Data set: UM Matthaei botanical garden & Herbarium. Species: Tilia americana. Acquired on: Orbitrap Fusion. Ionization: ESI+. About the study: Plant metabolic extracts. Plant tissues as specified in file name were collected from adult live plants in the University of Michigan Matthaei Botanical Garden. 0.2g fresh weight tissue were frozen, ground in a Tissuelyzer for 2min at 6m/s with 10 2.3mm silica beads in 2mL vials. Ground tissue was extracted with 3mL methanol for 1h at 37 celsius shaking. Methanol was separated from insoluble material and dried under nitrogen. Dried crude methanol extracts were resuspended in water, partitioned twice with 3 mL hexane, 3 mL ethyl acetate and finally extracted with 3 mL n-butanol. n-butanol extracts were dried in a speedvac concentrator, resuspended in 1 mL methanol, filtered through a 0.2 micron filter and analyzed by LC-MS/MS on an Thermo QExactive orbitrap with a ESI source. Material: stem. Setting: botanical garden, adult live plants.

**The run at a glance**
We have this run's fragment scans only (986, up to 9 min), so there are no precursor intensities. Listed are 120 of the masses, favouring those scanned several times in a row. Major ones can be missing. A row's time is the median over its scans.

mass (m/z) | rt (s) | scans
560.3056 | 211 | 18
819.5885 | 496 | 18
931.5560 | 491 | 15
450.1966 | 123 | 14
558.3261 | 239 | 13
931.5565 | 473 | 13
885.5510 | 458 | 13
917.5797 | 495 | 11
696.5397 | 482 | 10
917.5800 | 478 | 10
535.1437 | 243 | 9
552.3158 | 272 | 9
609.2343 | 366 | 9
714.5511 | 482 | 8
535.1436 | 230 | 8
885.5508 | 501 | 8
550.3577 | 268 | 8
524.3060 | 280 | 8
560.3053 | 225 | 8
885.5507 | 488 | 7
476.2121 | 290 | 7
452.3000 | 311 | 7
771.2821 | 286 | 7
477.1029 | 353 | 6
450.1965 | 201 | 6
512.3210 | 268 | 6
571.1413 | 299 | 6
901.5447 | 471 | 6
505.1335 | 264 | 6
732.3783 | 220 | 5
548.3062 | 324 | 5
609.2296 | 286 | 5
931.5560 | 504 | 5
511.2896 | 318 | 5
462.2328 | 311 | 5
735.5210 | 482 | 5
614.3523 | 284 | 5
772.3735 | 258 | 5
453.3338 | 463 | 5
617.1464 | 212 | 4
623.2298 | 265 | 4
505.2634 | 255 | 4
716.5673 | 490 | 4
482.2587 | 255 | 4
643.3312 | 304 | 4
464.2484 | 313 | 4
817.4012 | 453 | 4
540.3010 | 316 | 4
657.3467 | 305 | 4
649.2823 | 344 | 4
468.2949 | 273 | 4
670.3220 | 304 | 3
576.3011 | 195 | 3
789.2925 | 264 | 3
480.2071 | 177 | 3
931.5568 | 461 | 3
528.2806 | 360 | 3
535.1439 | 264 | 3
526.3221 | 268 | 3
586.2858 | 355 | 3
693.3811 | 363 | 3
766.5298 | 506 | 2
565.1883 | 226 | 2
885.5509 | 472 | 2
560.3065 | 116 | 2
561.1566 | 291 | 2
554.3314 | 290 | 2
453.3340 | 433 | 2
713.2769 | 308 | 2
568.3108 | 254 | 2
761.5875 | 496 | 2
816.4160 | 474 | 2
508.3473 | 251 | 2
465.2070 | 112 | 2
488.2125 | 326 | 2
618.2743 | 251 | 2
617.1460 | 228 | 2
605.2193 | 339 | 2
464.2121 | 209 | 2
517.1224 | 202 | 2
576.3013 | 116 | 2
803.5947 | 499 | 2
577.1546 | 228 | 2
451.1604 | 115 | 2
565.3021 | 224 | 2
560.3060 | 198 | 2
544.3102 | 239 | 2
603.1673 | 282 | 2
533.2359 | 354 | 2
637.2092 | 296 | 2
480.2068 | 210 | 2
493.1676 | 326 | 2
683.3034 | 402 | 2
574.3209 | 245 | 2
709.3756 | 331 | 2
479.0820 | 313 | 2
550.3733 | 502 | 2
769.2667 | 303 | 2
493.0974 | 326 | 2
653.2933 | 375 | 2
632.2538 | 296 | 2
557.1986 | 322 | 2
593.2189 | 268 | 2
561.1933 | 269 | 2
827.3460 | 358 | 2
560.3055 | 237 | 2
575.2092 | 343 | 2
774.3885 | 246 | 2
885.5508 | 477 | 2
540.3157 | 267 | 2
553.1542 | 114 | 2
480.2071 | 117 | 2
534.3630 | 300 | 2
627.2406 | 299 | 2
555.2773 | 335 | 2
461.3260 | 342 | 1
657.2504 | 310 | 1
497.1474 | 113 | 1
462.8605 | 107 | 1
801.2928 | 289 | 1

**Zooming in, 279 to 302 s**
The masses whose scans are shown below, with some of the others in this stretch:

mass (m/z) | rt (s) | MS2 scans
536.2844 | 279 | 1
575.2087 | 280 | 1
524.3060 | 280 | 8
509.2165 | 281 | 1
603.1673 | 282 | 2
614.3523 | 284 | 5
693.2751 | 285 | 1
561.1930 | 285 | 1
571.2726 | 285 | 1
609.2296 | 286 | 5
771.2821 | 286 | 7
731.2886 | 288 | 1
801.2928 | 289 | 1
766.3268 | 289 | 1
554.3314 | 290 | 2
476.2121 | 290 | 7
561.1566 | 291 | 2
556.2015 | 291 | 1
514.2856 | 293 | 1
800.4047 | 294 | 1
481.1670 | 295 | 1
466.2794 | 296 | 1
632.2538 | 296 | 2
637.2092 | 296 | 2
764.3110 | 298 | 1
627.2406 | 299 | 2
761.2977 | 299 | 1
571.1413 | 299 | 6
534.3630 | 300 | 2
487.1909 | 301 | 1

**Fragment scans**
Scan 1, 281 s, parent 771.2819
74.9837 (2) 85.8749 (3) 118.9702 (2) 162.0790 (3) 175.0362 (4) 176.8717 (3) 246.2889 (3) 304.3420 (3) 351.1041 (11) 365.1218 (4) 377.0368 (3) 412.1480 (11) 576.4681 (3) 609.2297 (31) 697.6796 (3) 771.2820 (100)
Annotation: Ion C37H48NaO16+, likely [M+Na]+ of C37H48O16; structure open. (p = 0.94).
Fragment ions:
771.2820: C37H48NaO16+ precursor
609.2297: C31H38NaO11+
412.1480: C21H25NaO7+•
351.1041: C15H20NaO8+
175.0362: C8H8NaO3+
74.9837: C3NaO+
Possible structures for C37H48O16 [M+Na]+ (probability):
13% COc1cc(C(O)C(CO)Oc2c(OC)cc(C3Oc4c(OC)cc(CCCO)cc4C3CO)cc2OC)ccc1OC1OC(CO)C(O)C(O)C1O (in silico)
7% COc1cc(CC2COC(c3cc(OC)c(OC(CO)C(O)c4ccc(OC5OC(CO)C(O)C(O)C5O)c(OC)c4)c(OC)c3)C2CO)ccc1O (in silico)
80% other

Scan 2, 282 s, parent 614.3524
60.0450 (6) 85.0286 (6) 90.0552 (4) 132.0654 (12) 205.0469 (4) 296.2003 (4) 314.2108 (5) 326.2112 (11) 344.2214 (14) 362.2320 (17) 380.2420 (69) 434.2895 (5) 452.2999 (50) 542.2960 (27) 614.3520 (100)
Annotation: Mass differences fit C6H10O5 to 452.2999. Ranked ion formulas (unconfirmed): C31H52NO11+, score 0.89. Under C31H52NO11+: peaks explained: 542.2960 C27H44NO10+, 452.2999 C25H42NO6+, 434.2895 C25H40NO5+, 380.2420 C21H34NO5+, 362.2320 C21H32NO4+, 344.2214 C21H30NO3+, 326.2112 C21H28NO2+, 314.2108 C20H28NO2+, 296.2003 C20H26NO+, 132.0654 C5H10NO3+, 90.0552 C3H8NO2+, 85.0286 C4H5O2+, 60.0450 C2H6NO+. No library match.

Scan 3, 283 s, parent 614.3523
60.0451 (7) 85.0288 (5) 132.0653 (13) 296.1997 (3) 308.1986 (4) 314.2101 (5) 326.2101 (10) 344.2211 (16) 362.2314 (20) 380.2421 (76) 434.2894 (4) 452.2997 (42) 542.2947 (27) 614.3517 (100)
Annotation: Mass differences fit C6H10O5 to 452.2997. Ranked ion formulas (unconfirmed): C31H52NO11+, score 0.77. Under C31H52NO11+: peaks explained: 542.2947 C27H44NO10+, 452.2997 C25H42NO6+, 434.2894 C25H40NO5+, 380.2421 C21H34NO5+, 362.2314 C21H32NO4+, 344.2211 C21H30NO3+, 326.2101 C21H28NO2+, 314.2101 C20H28NO2+, 296.1997 C20H26NO+, 132.0653 C5H10NO3+, 85.0288 C4H5O2+, 60.0451 C2H6NO+. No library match.

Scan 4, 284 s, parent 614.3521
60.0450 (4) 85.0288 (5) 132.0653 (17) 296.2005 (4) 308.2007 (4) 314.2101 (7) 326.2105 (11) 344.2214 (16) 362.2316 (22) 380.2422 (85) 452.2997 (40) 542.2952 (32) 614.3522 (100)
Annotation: Mass differences fit C6H10O5 to 452.2997. Ranked ion formulas (unconfirmed): C31H52NO11+, score 0.75. Under C31H52NO11+: assigned ions: 542.2952 C27H44NO10+, 452.2997 C25H42NO6+, 380.2422 C21H34NO5+, 362.2316 C21H32NO4+, 344.2214 C21H30NO3+, 326.2105 C21H28NO2+, 314.2101 C20H28NO2+, 308.2007 C21H26NO+, 296.2005 C20H26NO+, 132.0653 C5H10NO3+, 85.0288 C4H5O2+, 60.0450 C2H6NO+. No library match.

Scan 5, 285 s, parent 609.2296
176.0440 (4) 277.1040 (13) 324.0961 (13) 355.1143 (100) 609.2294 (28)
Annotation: Ion C31H38NaO11+, likely [M+Na]+ of C31H38O11; structure open. (p = 0.97).
Fragment ions:
609.2294: C31H38NaO11+ precursor
355.1143: C18H20NaO6+
324.0961: C17H17NaO5+•
277.1040: C13H18NaO5+

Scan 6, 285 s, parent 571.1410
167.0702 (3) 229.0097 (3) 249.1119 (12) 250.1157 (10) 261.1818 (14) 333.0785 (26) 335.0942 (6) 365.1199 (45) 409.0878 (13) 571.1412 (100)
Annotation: Ion formula probably C26H28NaO13+. (p = 0.73).
Fragment ions:
571.1412: C26H28NaO13+ precursor
409.0878: C20H18NaO8+
365.1199: C16H22NaO8+
335.0942: C11H20NaO10+
333.0785: C11H18NaO10+
249.1119: C14H17O4+
229.0097: C10H6NaO5+
167.0702: C9H11O3+

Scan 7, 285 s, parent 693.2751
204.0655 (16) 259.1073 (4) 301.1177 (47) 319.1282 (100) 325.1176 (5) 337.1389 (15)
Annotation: Ion C35H41N4O11+, likely [M+H]+ of C35H40N4O11; structure open. (p = 0.74). Class: Tetrapyrroles and derivatives.
Fragment ions:
337.1389: C16H21N2O6+
325.1176: C18H17N2O4+
319.1282: C16H19N2O5+
301.1177: C16H17N2O4+
259.1073: C14H15N2O3+
204.0655: C11H10NO3+
Possible structures for C35H40N4O11 [M+H]+ (probability):
11% COC(=O)C1C(=O)c2c([nH]c(Cc3[nH]c(C=O)c(C)c3CCO)c2C)C1c1[nH]c(C=C2NC(=O)C(C(O)CO)=C2CO)c(C)c1CCC(=O)O (in silico)
89% other

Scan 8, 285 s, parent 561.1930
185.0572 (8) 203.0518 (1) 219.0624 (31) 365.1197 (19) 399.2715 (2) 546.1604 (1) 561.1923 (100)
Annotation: Ion formula probably C26H34NaO12+. (p = 0.87).
Fragment ions:
561.1923: C26H34NaO12+ precursor
365.1197: C16H22NaO8+
219.0624: C10H12NaO4+
203.0518: C6H12NaO6+
185.0572: C10H10NaO2+

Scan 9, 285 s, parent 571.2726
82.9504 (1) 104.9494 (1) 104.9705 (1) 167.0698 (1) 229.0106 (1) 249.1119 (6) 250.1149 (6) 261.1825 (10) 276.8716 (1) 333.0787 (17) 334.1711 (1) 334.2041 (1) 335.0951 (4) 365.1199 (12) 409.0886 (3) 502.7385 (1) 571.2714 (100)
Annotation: Ion formula probably C26H44NaO12+. (p = 0.84).
Fragment ions:
571.2714: C26H44NaO12+ precursor
365.1199: C16H22NaO8+
335.0951: C11H20NaO10+
333.0787: C11H18NaO10+
261.1825: C15H26NaO2+
249.1119: C14H17O4+
167.0698: C9H11O3+

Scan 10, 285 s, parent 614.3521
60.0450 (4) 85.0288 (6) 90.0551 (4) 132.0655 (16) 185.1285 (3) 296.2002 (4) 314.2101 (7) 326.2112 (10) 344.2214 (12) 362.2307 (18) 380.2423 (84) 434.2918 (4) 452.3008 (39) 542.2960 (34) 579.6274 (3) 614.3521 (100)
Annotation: Mass differences fit C6H10O5 to 452.3008. Fragments with one fitting formula: 132.0655 C5H10NO3+, 90.0551 C3H8NO2+, 85.0288 C4H5O2+, 60.0450 C2H6NO+. Ranked ion formulas (unconfirmed): C31H52NO11+, score 0.46. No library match.

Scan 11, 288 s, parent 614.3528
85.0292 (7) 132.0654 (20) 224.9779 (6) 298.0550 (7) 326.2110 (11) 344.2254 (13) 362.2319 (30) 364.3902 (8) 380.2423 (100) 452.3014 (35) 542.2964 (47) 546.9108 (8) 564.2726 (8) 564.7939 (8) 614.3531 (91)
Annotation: Mass differences fit C6H10O5 to 452.3014. Fragments with one fitting formula: 132.0654 C5H10NO3+. Formula: undetermined. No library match.

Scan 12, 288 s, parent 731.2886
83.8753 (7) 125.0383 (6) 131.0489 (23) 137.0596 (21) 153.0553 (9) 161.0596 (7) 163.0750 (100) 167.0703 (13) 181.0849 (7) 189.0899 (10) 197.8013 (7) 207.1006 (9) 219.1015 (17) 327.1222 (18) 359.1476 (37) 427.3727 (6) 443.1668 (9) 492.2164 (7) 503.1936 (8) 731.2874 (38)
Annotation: Ion formula C37H47O15+; adduct and structure open. (p = 0.94).
Fragment ions:
731.2874: C37H47O15+ precursor
359.1476: C20H23O6+
327.1222: C19H19O5+
219.1015: C13H15O3+
207.1006: C12H15O3+
189.0899: C12H13O2+
181.0849: C10H13O3+
167.0703: C9H11O3+
163.0750: C10H11O2+
161.0596: C10H9O2+
153.0553: C8H9O3+
137.0596: C8H9O2+
131.0489: C9H7O+

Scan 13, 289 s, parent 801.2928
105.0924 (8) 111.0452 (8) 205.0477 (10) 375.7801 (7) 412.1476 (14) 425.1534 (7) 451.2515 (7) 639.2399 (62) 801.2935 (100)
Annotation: Ion C38H50NaO17+, likely [M+Na]+ of C38H50O17; structure open. (p = 0.94). Class: 2-arylbenzofuran flavonoids.
Fragment ions:
801.2935: C38H50NaO17+ precursor
639.2399: C32H40NaO12+
425.1534: C31H21O2+
205.0477: C9H10NaO4+
Possible structures for C38H50O17 [M+Na]+ (probability):
14% COc1cc(C2Oc3c(OC)cc(CCCO)cc3C2CO)cc(OC)c1OC(CO)C(O)c1cc(OC)c(OC2OC(CO)C(O)C(O)C2O)c(OC)c1 (in silico)
86% other

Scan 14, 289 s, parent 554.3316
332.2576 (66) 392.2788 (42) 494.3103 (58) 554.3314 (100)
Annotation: Mass differences fit C2H4O2 to 494.3103, C6H10O5 to 392.2788. Ranked ion formulas (unconfirmed): C29H48NO9+, score 0.84. Under C29H48NO9+: fragment formulas: 494.3103 C27H44NO7+, 392.2788 C23H38NO4+, 332.2576 C21H34NO2+. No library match.

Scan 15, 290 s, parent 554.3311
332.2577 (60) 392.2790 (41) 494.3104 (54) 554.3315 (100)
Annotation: Mass differences fit C2H4O2 to 494.3104, C6H10O5 to 392.2790. Ranked ion formulas (unconfirmed): C29H48NO9+, score 0.73. Under C29H48NO9+: assigned product ions: 494.3104 C27H44NO7+, 392.2790 C23H38NO4+, 332.2577 C21H34NO2+. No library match.

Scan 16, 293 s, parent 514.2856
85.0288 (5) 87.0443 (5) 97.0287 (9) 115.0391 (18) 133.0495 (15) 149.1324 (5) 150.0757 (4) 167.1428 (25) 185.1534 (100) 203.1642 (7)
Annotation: Ion formula probably C22H44NO12+. (p = 0.61).
Fragment ions:
203.1642: C11H23O3+
185.1534: C11H21O2+
167.1428: C11H19O+
150.0757: C5H12NO4+
149.1324: C11H17+
133.0495: C5H9O4+
115.0391: C5H7O3+
97.0287: C5H5O2+
87.0443: C4H7O2+
85.0288: C4H5O2+

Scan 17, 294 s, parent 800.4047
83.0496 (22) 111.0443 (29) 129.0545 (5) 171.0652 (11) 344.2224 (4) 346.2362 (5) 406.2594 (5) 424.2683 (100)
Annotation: Ion C39H62NO16+, likely [M+H]+ of C39H61NO16; structure open. (p = 0.83).
Fragment ions:
424.2683: C23H38NO6+
406.2594: C23H36NO5+
346.2362: C21H32NO3+
344.2224: C21H30NO3+
171.0652: C8H11O4+
129.0545: C6H9O3+
111.0443: C6H7O2+
83.0496: C5H7O+

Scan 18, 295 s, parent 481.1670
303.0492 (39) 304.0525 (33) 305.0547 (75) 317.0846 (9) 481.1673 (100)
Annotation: Ion formula C21H30NaO11+; adduct and structure open. This scan alone may not settle the call.

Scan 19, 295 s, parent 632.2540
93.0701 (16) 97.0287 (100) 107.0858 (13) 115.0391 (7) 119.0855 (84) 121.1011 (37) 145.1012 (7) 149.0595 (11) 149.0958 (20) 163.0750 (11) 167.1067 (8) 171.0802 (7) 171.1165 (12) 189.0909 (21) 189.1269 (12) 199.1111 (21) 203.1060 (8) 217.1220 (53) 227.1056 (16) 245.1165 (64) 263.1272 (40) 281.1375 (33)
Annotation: Ion C28H42NO15+, likely [M+NH4]+ of C28H38O15; structure open. (p = 0.94).
Fragment ions:
281.1375: C15H21O5+
263.1272: C15H19O4+
245.1165: C15H17O3+
227.1056: C15H15O2+
217.1220: C14H17O2+
203.1060: C13H15O2+
199.1111: C14H15O+
189.1269: C13H17O+
189.0909: C12H13O2+
171.1165: C13H15+
171.0802: C12H11O+
167.1067: C10H15O2+
163.0750: C10H11O2+
149.0958: C10H13O+
149.0595: C9H9O2+
145.1012: C11H13+
121.1011: C9H13+
119.0855: C9H11+
115.0391: C5H7O3+
107.0858: C8H11+
97.0287: C5H5O2+
93.0701: C7H9+

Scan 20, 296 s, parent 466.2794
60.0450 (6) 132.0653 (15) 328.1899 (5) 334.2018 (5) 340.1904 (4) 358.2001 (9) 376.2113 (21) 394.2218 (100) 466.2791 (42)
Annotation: Fragments with one fitting formula: 132.0653 C5H10NO3+, 60.0450 C2H6NO+. Formula: undetermined. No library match.

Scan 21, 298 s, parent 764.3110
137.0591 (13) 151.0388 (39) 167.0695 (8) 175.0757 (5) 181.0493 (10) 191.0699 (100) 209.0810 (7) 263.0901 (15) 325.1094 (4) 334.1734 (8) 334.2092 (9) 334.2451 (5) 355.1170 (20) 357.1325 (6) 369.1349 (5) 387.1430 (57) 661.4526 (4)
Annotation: Tentatively COc1cc(C2OC(c3cc(OC)c(OC(CO)C(O)c4ccc(OC5OC(CO)C(O)C(O)C5O)c(OC)c4)c(OC)c3)C3COCC23)ccc1O or a related isomer (C37H46O16, [M+NH4]+). (p = 0.52).
Fragment ions:
387.1430: C21H23O7+
357.1325: C20H21O6+
355.1170: C20H19O6+
263.0901: C14H15O5+
209.0810: C11H13O4+
191.0699: C11H11O3+
181.0493: C9H9O4+
175.0757: C11H11O2+
167.0695: C9H11O3+
151.0388: C8H7O3+
137.0591: C8H9O2+

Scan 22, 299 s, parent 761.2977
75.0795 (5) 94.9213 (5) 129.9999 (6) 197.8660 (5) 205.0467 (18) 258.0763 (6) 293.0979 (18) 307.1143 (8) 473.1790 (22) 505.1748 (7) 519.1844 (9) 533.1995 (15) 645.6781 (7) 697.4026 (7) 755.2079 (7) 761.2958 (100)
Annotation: Ion formula probably C36H50NaO16+. (p = 0.54).
Fragment ions:
761.2958: C36H50NaO16+ precursor
307.1143: C14H20NaO6+
293.0979: C13H18NaO6+
205.0467: C9H10NaO4+
75.0795: C4H11O+

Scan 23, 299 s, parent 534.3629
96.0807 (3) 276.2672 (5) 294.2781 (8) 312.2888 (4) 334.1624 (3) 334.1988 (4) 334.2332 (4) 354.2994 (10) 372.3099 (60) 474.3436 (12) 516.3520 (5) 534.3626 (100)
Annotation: Ion C27H52NO9+, likely [M+H]+ of C27H51NO9; structure open. (p = 0.94). Class: Fatty Acyls.
Fragment ions:
534.3626: C27H52NO9+ precursor
516.3520: C27H50NO8+ (loss of H2O)
474.3436: C25H48NO7+ (loss of C2H4O2)
372.3099: C21H42NO4+
354.2994: C21H40NO3+
312.2888: C19H38NO2+
294.2781: C19H36NO+
276.2672: C19H34N+
96.0807: C6H10N+

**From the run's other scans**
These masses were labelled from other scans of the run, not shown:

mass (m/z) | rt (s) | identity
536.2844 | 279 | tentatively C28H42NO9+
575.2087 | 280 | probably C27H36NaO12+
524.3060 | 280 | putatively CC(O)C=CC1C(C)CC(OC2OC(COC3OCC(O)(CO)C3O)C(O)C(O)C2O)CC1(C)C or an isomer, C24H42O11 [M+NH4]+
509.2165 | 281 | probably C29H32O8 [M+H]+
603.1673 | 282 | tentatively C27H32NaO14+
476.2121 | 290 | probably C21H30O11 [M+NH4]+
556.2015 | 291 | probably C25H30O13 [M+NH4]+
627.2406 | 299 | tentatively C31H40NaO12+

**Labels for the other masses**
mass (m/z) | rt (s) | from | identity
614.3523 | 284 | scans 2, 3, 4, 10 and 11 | no label
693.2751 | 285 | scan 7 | probably C35H40N4O11 [M+H]+
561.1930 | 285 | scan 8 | tentatively C26H34NaO12+
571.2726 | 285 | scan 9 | tentatively C26H44NaO12+
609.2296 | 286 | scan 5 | probably C31H38O11 [M+Na]+
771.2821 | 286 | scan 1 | probably C37H48O16 [M+Na]+
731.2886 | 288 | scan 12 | C37H47O15+
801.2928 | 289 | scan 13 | probably C38H50O17 [M+Na]+
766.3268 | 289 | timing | probably [M+NH4]+ of the molecule that gives 771.2821 (C37H48O16)
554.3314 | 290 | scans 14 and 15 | no label
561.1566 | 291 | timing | probably [M+Na]+ of the molecule that gives 556.2015 (C25H30O13)
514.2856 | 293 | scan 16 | tentatively C22H44NO12+
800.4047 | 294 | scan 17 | probably C39H61NO16 [M+H]+
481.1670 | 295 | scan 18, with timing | probably [M+Na]+ of the molecule that gives 476.2121 (C21H30O11)
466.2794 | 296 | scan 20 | no label
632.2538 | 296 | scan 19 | probably C28H38O15 [M+NH4]+
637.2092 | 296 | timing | probably [M+Na]+ of the molecule that gives 632.2538 (C28H38O15)
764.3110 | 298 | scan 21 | tentatively COc1cc(C2OC(c3cc(OC)c(OC(CO)C(O)c4ccc(OC5OC(CO)C(O)C(O)C5O)c(OC)c4)c(OC)c3)C3COCC23)ccc1O or an isomer, C37H46O16 [M+NH4]+
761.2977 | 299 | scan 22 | tentatively C36H50NaO16+
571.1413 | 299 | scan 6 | tentatively C26H28NaO13+
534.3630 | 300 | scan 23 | probably C27H51NO9 [M+H]+
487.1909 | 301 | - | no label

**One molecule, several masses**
- At 286 s, 2 masses probably come from one molecule, C37H48O16: 771.2821 [M+Na]+ and 766.3268 [M+NH4]+.
- At 290 s, 2 masses probably come from one molecule, C21H30O11: 476.2121 [M+NH4]+ and 481.1670 [M+Na]+.
- At 291 s, 2 masses probably come from one molecule, C25H30O13: 556.2015 [M+NH4]+ and 561.1566 [M+Na]+.
- At 296 s, 2 masses probably come from one molecule, C28H38O15: 632.2538 [M+NH4]+ and 637.2092 [M+Na]+.